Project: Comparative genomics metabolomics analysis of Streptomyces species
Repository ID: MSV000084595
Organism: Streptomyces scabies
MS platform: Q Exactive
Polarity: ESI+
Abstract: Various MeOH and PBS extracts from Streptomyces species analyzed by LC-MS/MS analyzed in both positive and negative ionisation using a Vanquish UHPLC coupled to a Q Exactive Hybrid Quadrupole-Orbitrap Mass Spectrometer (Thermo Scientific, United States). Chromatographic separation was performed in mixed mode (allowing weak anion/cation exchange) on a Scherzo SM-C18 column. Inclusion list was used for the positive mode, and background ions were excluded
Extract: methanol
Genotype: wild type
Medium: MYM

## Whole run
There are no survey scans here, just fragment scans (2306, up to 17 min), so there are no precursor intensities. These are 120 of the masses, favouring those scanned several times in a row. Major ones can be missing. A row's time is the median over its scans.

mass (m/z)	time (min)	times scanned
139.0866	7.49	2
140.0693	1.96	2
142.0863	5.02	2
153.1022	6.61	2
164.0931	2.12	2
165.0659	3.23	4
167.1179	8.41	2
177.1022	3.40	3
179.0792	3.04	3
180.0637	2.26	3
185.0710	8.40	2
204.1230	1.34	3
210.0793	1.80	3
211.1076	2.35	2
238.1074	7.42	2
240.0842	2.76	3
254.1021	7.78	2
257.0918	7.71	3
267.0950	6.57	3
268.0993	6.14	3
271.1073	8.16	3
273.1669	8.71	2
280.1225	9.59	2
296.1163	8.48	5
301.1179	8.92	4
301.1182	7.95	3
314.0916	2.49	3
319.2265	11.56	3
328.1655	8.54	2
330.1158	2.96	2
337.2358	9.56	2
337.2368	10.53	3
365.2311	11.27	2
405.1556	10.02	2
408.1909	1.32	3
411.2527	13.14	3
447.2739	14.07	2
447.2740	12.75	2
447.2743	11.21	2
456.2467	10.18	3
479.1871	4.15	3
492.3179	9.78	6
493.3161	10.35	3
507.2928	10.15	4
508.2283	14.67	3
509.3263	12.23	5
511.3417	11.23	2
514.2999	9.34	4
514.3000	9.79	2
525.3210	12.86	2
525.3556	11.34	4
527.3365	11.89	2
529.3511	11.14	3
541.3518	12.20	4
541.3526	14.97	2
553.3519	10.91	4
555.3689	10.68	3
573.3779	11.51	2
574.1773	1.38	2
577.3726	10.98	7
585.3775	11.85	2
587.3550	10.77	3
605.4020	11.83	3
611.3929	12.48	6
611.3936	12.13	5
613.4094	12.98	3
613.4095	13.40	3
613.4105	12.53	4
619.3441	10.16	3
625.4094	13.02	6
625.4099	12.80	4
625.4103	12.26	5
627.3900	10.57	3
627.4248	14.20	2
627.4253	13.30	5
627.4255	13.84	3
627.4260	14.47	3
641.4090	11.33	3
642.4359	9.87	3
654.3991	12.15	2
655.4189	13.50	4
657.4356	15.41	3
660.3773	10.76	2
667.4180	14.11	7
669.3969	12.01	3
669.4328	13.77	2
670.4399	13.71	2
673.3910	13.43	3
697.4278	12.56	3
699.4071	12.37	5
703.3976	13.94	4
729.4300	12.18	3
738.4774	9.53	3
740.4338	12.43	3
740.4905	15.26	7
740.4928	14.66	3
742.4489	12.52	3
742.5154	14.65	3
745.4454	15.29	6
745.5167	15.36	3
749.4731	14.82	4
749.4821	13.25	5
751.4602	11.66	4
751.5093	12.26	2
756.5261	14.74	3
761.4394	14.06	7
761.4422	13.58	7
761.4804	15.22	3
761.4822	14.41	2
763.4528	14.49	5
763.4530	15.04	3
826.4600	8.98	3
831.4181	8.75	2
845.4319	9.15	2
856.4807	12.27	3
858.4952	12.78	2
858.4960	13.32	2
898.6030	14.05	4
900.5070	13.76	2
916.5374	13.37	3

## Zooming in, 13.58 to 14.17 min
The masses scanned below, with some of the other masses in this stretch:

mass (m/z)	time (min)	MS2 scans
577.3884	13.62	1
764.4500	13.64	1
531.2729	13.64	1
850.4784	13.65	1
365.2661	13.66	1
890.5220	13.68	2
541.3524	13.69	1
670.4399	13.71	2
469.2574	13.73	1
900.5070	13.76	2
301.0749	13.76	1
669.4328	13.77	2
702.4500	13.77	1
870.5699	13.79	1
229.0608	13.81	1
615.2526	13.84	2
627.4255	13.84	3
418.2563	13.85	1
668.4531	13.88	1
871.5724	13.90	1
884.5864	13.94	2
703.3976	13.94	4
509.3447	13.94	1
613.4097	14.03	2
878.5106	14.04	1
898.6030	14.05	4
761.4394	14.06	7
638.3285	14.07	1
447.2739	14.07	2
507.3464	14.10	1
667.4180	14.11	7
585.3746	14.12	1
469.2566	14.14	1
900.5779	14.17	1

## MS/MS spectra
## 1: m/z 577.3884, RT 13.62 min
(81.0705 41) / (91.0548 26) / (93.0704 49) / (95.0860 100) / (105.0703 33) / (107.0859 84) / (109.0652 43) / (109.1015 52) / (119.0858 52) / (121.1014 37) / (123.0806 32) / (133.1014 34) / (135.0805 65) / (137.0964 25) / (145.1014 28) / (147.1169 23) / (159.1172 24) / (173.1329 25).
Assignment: Ion formula probably C37H53O5+. This ion alone may not settle the call. Confidence 0.65.

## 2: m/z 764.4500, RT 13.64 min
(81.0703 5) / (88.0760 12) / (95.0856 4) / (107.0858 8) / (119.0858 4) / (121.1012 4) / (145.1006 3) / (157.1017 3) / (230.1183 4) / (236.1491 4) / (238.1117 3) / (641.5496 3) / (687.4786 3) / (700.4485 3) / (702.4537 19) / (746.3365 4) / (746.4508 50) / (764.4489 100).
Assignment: Fragments with one fitting formula: 121.1012 C9H13+, 107.0858 C8H11+, 95.0856 C7H11+, 88.0760 C4H10NO+, 81.0703 C6H9+. Formula: undetermined. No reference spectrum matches.

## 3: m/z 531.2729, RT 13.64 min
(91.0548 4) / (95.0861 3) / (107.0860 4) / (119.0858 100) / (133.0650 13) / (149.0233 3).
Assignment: Fragments with one fitting formula: 119.0858 C9H11+. Formula candidates: C33H39O6+ 0.19. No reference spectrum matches.

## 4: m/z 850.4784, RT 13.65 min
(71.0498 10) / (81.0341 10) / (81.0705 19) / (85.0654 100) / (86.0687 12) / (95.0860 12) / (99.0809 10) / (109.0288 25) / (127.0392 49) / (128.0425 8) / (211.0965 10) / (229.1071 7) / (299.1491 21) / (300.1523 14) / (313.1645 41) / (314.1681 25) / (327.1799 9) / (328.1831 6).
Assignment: Fragment formulas: 313.1645 C16H25O6+, 299.1491 C15H23O6+, 127.0392 C6H7O3+, 109.0288 C6H5O2+, 85.0654 C5H9O+, 81.0705 C6H9+. C41H72NO17+; most likely C41H68O17 as [M+NH4]+. No structure assigned. Confidence 0.91. Likely class: Saccharolipids.
Ranked candidates for C41H68O17 [M+NH4]+: CC(C)CC(=O)OCC1OC(OC2(COC(=O)CC(C)C)OC(OC(=O)CC(C)C)C(OC(=O)CC(C)C)C2OC(=O)CC(C)C)C(OC(=O)CC(C)C)C(O)C1O 8%; CC(C)CC(=O)OCC1(OC2OC(CO)C(OC(=O)CC(C)C)C(O)C2OC(=O)CC(C)C)OC(OC(=O)CC(C)C)C(OC(=O)CC(C)C)C1OC(=O)CC(C)C 4%; CC(C)CC(=O)OCC1(OC2OC(CO)C(O)C(OC(=O)CC(C)C)C2OC(=O)CC(C)C)OC(OC(=O)CC(C)C)C(OC(=O)CC(C)C)C1OC(=O)CC(C)C 3%; other 85%

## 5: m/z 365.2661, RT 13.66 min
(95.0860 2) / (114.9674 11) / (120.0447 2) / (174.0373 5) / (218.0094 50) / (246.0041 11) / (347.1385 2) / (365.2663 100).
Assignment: The ion is C20H38NaO4+. This ion alone may not settle the call.

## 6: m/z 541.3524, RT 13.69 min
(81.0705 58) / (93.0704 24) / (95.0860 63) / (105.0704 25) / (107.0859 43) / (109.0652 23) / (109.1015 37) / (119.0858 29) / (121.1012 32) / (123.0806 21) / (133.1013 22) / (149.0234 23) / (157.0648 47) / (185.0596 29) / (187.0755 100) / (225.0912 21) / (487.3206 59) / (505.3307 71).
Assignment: Assigned product ions: 505.3307 C33H45O4+, 487.3206 C33H43O3+, 187.0755 C12H11O2+, 95.0860 C7H11+. The ion is C33H49O6+. Confidence 0.96.

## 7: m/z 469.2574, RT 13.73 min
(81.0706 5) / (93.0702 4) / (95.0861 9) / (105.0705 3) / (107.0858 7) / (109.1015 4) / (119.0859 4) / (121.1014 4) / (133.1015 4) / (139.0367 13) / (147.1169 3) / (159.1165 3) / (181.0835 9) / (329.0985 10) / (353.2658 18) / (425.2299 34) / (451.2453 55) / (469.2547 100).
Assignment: Fragments with one fitting formula: 121.1014 C9H13+, 119.0859 C9H11+, 109.1015 C8H13+, 107.0858 C8H11+, 95.0861 C7H11+. Formula: undetermined. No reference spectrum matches.

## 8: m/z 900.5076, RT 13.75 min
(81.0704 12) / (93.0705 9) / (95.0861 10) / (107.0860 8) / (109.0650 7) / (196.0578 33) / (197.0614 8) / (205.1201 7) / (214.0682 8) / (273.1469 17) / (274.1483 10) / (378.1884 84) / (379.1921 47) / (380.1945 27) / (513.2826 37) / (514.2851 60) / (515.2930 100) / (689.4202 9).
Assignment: Fragments with one fitting formula: 109.0650 C7H9O+, 107.0860 C8H11+, 95.0861 C7H11+, 93.0705 C7H9+, 81.0704 C6H9+. Formula: undetermined. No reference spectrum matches.

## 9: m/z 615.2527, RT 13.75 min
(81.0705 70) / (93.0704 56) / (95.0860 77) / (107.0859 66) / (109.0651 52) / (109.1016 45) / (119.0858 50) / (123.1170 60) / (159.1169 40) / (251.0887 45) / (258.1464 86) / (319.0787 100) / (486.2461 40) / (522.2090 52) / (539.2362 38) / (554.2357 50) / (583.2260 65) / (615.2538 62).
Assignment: Fragments with one fitting formula: 123.1170 C9H15+, 107.0859 C8H11+, 95.0860 C7H11+, 93.0704 C7H9+, 81.0705 C6H9+. Formula candidates: C35H39N2O6S+ 0.15. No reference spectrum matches.

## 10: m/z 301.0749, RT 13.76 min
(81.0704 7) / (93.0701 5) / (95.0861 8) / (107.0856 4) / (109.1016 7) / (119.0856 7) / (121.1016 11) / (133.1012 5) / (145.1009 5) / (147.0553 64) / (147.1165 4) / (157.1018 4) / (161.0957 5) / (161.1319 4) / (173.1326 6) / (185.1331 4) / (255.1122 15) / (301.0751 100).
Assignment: Likely Sulfaquinoxaline, Nc1ccc(S(=O)(=O)Nc2cnc3ccccc3n2)cc1 or a close isomer (C14H12N4O2S, [M+H]+). A better scan would help confirm this. Confidence 0.70.
Ranked candidates for C14H12N4O2S [M+H]+: Sulfaquinoxaline, Nc1ccc(S(=O)(=O)Nc2cnc3ccccc3n2)cc1 30%; CC1=NN(c2ccccc2)C(=O)C1C=C1NC(=S)NC1=O 3%; other 67%

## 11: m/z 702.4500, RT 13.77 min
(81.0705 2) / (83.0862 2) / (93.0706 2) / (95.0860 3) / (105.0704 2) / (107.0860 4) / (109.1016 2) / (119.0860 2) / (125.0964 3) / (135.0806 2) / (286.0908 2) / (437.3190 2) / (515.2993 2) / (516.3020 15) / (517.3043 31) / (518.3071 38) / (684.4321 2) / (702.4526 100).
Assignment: Fragments with one fitting formula: 135.0806 C9H11O+, 125.0964 C8H13O+, 107.0860 C8H11+, 105.0704 C8H9+, 95.0860 C7H11+. Formula: undetermined. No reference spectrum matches.

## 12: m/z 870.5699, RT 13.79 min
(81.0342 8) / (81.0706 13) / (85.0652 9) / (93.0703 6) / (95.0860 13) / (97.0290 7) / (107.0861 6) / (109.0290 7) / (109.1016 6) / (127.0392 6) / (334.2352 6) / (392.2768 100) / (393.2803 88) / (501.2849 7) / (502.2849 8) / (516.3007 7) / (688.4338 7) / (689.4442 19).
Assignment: Fragments with one fitting formula: 109.0290 C6H5O2+, 97.0290 C5H5O2+, 95.0860 C7H11+, 93.0703 C7H9+, 85.0652 C5H9O+. Formula: undetermined. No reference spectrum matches.

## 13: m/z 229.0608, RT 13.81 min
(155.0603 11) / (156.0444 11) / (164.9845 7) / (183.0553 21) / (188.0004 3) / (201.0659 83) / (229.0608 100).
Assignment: Peaks explained: 201.0659 C11H9N2O2+, 183.0553 C11H7N2O+. C12H9N2O3+; most likely C12H8N2O3 as [M+H]+. No structure assigned. Confidence 0.99.
Ranked candidates for C12H8N2O3 [M+H]+: 1-hydroxy-9H-pyrido[3,4-b]indole-3-carboxylic acid, O=C(O)c1cc2c([nH]c3ccccc32)c(O)n1 15%; 4-oxo-1,5-dihydropyrido[3,2-b]indole-2-carboxylic acid, O=C(O)c1cc(=O)c2[nH]c3ccccc3c2[nH]1 3%; other 82%

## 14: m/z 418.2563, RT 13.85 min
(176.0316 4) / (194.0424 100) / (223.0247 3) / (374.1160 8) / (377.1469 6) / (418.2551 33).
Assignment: Formula candidates: C22H37NNaO5+ 0.11. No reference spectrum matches.

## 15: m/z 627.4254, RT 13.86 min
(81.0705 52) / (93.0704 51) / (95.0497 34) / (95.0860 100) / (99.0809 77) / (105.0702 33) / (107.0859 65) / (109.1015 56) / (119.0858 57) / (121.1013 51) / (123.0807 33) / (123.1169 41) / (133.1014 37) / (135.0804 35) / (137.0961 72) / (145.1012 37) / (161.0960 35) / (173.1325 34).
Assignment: Fragments: 121.1013 C9H13+, 119.0858 C9H11+, 109.1015 C8H13+, 107.0859 C8H11+, 95.0860 C7H11+, 81.0705 C6H9+. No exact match. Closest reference: carbenoxolone, CC1(C(=O)O)CCC2(C)CCC3(C)C(=CC(=O)C4C5(C)CCC(OC(=O)CCC(=O)O)C(C)(C)C5CCC43C)C2C1 ([M+H]+ 571.3629), shifted by +56.0626 (+C4H8). 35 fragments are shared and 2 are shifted. Ion C38H59O7+, neutral C38H58O7. The scaffold is a hypothesis.

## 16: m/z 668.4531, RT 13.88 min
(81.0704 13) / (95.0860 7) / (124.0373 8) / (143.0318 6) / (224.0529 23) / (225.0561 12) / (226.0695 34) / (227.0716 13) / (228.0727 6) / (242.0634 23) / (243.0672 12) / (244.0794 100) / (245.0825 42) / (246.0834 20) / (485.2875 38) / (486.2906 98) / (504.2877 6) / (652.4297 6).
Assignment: Fragments with one fitting formula: 95.0860 C7H11+, 81.0704 C6H9+. Formula: undetermined. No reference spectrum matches.

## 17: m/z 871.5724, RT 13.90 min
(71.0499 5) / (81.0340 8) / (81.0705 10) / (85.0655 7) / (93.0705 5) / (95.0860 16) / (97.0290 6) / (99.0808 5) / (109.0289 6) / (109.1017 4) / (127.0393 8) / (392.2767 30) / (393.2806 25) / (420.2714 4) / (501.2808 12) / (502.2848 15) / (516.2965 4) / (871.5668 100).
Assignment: Fragments with one fitting formula: 127.0393 C6H7O3+, 109.0289 C6H5O2+, 99.0808 C6H11O+, 95.0860 C7H11+, 81.0340 C5H5O+. Formula: undetermined. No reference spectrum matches.

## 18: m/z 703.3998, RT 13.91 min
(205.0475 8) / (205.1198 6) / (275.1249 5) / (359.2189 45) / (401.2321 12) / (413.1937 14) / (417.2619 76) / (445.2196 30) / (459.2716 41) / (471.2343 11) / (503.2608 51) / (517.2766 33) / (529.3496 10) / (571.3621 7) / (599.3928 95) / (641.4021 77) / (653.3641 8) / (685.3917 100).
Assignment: Mass differences fit H2O to 685.3917. Ion formula probably C37H60NaO11+. This ion alone may not settle the call. Confidence 0.52.

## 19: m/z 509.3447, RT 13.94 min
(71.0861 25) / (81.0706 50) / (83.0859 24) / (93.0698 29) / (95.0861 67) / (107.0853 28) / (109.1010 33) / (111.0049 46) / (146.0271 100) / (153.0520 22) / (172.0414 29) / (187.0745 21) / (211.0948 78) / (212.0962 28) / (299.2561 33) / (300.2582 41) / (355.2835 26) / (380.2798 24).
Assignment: Fragments with one fitting formula: 109.1010 C8H13+, 107.0853 C8H11+, 95.0861 C7H11+, 93.0698 C7H9+, 71.0861 C5H11+. Formula: undetermined. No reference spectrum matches.

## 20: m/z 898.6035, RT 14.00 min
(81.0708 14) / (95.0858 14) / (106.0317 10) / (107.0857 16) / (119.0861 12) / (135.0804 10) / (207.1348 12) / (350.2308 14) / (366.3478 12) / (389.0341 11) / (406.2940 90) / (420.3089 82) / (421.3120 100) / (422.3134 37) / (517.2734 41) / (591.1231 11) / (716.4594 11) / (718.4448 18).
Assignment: Fragments with one fitting formula: 135.0804 C9H11O+, 119.0861 C9H11+, 107.0857 C8H11+, 95.0858 C7H11+. Formula: undetermined. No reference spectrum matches.

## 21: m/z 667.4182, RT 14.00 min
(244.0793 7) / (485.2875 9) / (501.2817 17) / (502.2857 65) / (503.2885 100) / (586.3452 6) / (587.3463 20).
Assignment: Ion formula probably C38H60NaO8+. A better scan would help confirm this. Some main peaks are unassigned, so the spectrum may be mixed.

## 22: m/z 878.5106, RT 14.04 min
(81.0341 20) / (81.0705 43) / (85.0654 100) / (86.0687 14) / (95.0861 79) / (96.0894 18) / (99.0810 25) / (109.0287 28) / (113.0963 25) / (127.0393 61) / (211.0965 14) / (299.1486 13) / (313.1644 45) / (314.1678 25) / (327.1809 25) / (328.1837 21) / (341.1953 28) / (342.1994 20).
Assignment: Fragment formulas: 313.1644 C16H25O6+, 127.0393 C6H7O3+, 109.0287 C6H5O2+, 95.0861 C7H11+, 85.0654 C5H9O+, 81.0705 C6H9+. C43H76NO17+; most likely C43H72O17 as [M+NH4]+. No structure assigned. Confidence 0.97.

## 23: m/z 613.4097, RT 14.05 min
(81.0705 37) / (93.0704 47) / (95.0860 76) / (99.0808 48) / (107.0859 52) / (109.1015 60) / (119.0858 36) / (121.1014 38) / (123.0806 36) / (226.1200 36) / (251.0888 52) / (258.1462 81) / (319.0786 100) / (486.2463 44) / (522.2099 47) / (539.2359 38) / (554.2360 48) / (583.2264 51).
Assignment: Ion formula probably C37H57O7+. A better scan would help confirm this. Confidence 0.75.

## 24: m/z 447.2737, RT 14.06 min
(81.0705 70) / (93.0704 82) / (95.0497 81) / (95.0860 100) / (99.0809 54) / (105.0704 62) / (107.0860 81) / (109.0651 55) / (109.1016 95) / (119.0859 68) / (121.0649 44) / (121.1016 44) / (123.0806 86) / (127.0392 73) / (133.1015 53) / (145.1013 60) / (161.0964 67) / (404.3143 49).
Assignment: Fragments: 123.0806 C8H11O+, 109.1016 C8H13+, 95.0860 C7H11+. Ion formula probably C26H39O6+. Confidence 0.86.

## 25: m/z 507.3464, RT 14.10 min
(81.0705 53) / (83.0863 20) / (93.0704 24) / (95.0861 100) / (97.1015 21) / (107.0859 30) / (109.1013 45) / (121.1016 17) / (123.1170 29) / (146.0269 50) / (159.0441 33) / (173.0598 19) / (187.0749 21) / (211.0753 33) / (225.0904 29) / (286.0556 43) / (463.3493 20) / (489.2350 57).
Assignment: Fragments with one fitting formula: 123.1170 C9H15+, 109.1013 C8H13+, 107.0859 C8H11+, 95.0861 C7H11+, 93.0704 C7H9+. Formula: undetermined. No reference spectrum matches.

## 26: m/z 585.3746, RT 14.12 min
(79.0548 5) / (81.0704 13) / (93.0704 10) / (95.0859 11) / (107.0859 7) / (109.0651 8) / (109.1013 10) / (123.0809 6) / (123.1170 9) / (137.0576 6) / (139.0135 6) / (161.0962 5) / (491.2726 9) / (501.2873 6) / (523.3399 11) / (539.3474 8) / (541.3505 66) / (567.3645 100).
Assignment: Mass differences fit H2O to 567.3645. Formula candidates: C30H53N2O9+ 0.82. The first would be C30H52N2O9 as [M+H]+. If C30H53N2O9+: assigned ions: 567.3645 C30H51N2O8+, 541.3505 C28H49N2O8+. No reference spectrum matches.

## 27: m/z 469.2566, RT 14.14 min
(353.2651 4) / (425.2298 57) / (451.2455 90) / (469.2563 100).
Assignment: Ion formula probably C26H38NaO6+. This ion alone may not settle the call. Confidence 0.79.

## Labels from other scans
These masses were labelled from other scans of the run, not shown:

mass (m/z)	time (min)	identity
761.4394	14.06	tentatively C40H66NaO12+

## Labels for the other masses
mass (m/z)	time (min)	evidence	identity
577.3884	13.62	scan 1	tentatively C37H53O5+
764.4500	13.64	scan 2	unassigned
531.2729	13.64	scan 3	unassigned
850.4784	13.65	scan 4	probably C41H68O17 [M+NH4]+
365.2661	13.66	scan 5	probably C20H38NaO4+
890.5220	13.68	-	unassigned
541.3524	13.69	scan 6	C33H49O6+
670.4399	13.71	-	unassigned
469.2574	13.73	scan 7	unassigned
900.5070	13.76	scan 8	unassigned
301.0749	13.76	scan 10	likely Sulfaquinoxaline or an isomer, C14H12N4O2S [M+H]+, often an added standard
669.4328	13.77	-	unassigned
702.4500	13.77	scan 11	unassigned
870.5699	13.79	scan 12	unassigned
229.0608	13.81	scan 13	probably C12H8N2O3 [M+H]+
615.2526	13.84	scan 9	unassigned
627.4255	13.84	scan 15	probably C38H58O7 [M+H]+
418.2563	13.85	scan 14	unassigned
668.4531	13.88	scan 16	unassigned
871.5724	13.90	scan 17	unassigned
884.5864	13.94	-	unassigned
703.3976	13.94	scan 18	tentatively C37H60NaO11+
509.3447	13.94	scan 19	unassigned
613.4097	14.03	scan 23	tentatively C37H57O7+
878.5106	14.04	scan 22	probably C43H72O17 [M+NH4]+
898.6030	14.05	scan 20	unassigned
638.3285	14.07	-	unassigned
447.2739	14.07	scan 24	tentatively C26H39O6+
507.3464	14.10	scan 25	unassigned
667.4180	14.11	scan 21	tentatively C38H60NaO8+ (the spectrum may be mixed)
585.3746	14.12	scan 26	unassigned
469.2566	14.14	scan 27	tentatively C26H38NaO6+
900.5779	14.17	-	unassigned